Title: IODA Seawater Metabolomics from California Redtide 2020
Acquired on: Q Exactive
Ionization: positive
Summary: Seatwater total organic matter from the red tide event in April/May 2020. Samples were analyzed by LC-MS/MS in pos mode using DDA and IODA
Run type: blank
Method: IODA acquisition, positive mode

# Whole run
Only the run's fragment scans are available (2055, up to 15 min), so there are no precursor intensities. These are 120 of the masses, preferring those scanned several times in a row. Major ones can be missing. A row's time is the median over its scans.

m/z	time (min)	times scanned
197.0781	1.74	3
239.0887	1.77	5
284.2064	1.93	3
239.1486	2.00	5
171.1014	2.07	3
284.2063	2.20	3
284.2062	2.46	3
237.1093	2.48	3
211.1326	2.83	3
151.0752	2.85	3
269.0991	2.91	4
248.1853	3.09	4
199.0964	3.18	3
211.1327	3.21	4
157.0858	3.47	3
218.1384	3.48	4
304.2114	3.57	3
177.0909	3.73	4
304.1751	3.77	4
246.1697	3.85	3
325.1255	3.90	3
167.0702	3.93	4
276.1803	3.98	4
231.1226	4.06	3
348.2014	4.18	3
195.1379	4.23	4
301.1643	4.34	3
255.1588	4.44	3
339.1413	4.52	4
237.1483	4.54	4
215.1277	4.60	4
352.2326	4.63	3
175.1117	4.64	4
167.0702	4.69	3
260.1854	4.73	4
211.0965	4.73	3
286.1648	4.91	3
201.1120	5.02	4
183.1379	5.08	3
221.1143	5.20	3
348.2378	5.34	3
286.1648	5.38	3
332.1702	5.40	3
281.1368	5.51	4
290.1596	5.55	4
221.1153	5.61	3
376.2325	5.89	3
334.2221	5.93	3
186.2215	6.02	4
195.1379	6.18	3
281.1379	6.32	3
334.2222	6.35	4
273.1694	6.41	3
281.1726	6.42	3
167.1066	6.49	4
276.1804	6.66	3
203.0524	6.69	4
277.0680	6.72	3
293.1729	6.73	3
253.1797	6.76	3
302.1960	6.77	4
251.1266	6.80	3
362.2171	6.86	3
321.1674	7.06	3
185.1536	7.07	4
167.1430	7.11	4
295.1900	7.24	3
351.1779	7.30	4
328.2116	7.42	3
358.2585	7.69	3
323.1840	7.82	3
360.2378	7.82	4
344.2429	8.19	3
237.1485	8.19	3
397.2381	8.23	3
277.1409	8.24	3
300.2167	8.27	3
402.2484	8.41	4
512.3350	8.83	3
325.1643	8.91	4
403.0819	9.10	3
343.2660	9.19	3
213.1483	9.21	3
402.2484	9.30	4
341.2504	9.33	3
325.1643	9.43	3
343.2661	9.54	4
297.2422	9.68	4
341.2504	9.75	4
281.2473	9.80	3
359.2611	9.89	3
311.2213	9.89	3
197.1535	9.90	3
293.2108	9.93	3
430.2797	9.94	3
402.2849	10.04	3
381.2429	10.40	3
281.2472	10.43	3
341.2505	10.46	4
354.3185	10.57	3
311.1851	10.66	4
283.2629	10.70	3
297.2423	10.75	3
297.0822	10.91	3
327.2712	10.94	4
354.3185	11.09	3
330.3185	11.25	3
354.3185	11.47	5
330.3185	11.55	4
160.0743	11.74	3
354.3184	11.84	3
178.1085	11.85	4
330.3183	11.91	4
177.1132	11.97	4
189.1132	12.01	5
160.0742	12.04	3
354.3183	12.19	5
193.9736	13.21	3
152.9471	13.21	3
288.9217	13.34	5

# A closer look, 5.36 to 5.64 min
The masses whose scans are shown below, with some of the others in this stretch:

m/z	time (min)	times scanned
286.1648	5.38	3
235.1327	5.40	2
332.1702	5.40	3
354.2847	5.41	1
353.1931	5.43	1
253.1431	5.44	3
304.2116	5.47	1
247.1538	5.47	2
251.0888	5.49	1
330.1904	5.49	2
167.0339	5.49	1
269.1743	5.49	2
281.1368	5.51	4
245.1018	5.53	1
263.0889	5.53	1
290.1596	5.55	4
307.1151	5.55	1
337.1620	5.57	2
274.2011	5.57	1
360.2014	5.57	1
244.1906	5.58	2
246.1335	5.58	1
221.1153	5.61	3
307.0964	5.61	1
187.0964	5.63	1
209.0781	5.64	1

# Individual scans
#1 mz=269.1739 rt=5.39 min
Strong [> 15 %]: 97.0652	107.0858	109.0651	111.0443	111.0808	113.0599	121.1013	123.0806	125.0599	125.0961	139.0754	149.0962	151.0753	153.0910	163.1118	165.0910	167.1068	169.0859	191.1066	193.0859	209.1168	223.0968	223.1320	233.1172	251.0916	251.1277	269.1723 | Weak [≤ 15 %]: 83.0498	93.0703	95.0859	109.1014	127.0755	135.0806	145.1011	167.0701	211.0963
Losses from the precursor: C2H6O to 223.1320. Low-mass fragments fit 111.0808 C7H11O+, 111.0443 C6H7O2+, 109.0651 C7H9O+, 107.0858 C8H11+, 97.0652 C6H9O+. No confident formula. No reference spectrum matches.

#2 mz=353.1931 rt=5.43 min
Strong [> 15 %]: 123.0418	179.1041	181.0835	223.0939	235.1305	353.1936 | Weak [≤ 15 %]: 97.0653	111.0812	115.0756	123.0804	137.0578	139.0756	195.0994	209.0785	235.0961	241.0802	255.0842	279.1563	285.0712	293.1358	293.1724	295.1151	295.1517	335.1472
Losses from the precursor: C2H4O2 to 293.1724. C17H30NaO6+; most likely C17H30O6 as [M+Na]+. No structure assigned.

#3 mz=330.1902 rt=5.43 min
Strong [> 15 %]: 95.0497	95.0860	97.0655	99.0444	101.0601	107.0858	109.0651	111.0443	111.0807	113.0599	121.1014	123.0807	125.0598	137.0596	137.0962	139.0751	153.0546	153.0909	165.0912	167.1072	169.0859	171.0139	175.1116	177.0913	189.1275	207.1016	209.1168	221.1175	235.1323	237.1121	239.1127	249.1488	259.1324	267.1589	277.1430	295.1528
Low-mass fragments fit 111.0807 C7H11O+, 111.0443 C6H7O2+, 109.0651 C7H9O+, 97.0655 C6H9O+, 95.0860 C7H11+. No confident formula. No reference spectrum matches.

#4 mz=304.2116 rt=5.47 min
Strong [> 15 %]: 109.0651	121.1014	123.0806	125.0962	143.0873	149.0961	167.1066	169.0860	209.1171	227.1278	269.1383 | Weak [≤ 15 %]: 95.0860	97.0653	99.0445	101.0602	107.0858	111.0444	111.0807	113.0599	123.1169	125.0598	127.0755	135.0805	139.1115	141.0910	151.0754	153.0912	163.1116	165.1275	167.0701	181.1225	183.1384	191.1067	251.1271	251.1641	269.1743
Low-mass fragments fit 123.1169 C9H15+, 113.0599 C6H9O2+, 111.0807 C7H11O+, 97.0653 C6H9O+, 95.0860 C7H11+. Candidate ion formulas, none certain: C15H30NO5+, score 0.63. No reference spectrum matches.

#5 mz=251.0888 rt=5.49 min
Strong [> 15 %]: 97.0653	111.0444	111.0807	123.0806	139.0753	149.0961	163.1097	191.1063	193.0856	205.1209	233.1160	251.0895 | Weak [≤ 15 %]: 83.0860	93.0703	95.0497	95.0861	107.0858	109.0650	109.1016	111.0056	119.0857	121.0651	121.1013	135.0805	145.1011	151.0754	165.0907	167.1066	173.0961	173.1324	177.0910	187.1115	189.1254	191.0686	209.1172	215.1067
Losses from the precursor: C2H4O2 to 191.0686. Ion formula probably C11H16NaO5+.

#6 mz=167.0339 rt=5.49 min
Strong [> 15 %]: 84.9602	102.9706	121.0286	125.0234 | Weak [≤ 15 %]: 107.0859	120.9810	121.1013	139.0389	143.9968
Likely inorganic or metal-containing ion.

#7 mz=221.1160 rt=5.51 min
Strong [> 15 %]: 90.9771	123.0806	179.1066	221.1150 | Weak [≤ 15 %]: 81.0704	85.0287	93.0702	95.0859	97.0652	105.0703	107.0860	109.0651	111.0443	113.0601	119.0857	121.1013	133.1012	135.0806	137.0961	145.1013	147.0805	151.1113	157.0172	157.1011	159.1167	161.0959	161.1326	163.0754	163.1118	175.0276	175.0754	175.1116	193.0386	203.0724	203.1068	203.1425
Losses from the precursor: H2O to 203.1068, C2H2O to 179.1066, CH2O2 to 175.1116, C2H4O2 to 161.0959. C11H18NaO3+; most likely C11H18O3 as [M+Na]+. No structure assigned.

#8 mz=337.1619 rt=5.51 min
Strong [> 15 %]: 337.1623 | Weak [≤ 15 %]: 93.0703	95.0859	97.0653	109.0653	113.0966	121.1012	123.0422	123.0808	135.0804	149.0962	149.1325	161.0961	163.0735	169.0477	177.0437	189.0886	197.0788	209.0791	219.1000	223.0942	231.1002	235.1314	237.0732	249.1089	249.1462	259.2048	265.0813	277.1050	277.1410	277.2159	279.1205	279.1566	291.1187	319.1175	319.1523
Losses from the precursor: H2O to 319.1523, C2H4O2 to 277.1410. Fragment formulas: 279.1205 C13H20NaO5+, 277.1050 C13H18NaO5+. C16H26NaO6+; most likely C16H26O6 as [M+Na]+. No structure assigned.

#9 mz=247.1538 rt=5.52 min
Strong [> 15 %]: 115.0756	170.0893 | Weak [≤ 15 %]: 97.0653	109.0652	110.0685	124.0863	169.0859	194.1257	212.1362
C12H23O5+; most likely C12H22O5 as [M+H]+. No structure assigned.

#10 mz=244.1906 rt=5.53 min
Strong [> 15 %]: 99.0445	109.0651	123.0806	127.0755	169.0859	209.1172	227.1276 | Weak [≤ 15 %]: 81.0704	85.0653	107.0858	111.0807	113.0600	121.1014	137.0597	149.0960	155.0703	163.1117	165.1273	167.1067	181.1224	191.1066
Composition C13H26NO3+; not identified further. Much of the strong signal is not assigned to this ion.

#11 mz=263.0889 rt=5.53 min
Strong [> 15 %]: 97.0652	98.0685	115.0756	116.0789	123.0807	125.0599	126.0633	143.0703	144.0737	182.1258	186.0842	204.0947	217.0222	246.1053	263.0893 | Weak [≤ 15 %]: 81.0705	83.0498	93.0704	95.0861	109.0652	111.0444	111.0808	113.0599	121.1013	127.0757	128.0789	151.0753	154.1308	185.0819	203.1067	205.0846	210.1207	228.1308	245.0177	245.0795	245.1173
Ion formula probably C12H16NaO5+. Another ion of the same compound would help confirm this. Much of the strong signal is not assigned to this ion.

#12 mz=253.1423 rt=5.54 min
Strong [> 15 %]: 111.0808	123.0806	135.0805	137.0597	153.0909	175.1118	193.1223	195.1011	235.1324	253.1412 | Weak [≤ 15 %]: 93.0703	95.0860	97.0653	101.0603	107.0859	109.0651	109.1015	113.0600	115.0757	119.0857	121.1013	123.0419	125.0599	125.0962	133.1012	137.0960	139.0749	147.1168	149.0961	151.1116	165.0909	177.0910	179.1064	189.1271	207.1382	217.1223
Losses from the precursor: H2O to 235.1324, 2 H2O to 217.1223, C2H4O2 to 193.1223, C6H10O4 to 107.0859. Low-mass fragments fit 147.1168 C11H15+, 125.0599 C7H9O2+, 111.0808 C7H11O+, 107.0859 C8H11+, 93.0703 C7H9+. No confident formula. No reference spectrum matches.

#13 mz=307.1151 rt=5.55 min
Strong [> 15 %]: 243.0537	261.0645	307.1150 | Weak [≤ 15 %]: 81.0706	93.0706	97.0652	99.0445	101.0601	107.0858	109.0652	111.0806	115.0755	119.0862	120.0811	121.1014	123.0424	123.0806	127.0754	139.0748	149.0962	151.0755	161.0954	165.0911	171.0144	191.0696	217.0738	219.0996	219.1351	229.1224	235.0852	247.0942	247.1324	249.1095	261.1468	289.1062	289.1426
Losses from the precursor: C2H4O2 to 247.0942. Low-mass fragments fit 120.0811 C8H10N+, 115.0755 C6H11O2+, 109.0652 C7H9O+, 107.0858 C8H11+, 97.0652 C6H9O+. No confident formula. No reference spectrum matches.

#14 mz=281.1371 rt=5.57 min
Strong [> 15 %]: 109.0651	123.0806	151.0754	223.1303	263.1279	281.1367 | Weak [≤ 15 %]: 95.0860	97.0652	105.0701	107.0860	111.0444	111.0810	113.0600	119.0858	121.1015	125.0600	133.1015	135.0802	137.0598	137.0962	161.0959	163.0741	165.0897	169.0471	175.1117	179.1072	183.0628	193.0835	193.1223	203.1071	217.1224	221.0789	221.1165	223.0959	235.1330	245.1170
Losses from the precursor: H2O to 263.1279, 2 H2O to 245.1170, CH2O2 to 235.1330, C2H4O2 to 221.1165. Low-mass fragments fit 125.0600 C7H9O2+, 111.0444 C6H7O2+, 109.0651 C7H9O+, 107.0860 C8H11+, 97.0652 C6H9O+. No confident formula. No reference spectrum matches.

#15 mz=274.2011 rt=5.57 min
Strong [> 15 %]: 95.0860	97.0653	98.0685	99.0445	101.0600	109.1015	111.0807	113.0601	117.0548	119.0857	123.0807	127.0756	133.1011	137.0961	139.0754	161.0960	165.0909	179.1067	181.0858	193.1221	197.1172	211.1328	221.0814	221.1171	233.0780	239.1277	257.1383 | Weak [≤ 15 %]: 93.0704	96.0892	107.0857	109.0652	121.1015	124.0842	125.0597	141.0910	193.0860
Peaks explained: 197.1172 C11H17O3+, 139.0754 C8H11O2+, 97.0653 C6H9O+, 95.0860 C7H11+. C14H28NO4+; most likely C14H24O4 as [M+NH4]+. No structure assigned.

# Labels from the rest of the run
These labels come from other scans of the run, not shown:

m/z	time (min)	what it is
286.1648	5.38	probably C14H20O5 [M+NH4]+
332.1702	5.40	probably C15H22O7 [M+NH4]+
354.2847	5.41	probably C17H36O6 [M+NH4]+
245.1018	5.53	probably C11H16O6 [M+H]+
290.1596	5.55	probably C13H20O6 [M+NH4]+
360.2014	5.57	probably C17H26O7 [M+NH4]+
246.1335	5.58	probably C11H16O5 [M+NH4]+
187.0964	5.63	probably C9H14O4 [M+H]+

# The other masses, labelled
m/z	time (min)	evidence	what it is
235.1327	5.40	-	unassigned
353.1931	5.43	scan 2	probably C17H30O6 [M+Na]+
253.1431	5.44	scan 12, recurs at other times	unassigned (perhaps background, or a peak's tail)
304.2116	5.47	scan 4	unassigned
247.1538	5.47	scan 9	probably C12H22O5 [M+H]+
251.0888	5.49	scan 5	tentatively C11H16NaO5+
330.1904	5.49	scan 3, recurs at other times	unassigned (perhaps background, or a peak's tail)
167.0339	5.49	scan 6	probably an inorganic or metal-containing ion
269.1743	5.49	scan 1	unassigned
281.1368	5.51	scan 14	unassigned
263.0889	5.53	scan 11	tentatively C12H16NaO5+ (the spectrum may be mixed)
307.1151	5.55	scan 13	unassigned
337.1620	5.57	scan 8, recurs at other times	probably C16H26O6 [M+Na]+ (perhaps background, or a peak's tail)
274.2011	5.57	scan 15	probably C14H24O4 [M+NH4]+
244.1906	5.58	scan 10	probably C13H26NO3+ (the spectrum may be mixed)
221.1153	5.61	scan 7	probably C11H18O3 [M+Na]+
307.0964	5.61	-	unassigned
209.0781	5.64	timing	probably [M+Na]+ of the molecule that gives 187.0964 (C9H14O4)

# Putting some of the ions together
- At 5.63 min, 2 masses probably come from one molecule, C9H14O4: 187.0964 [M+H]+ and 209.0781 [M+Na]+.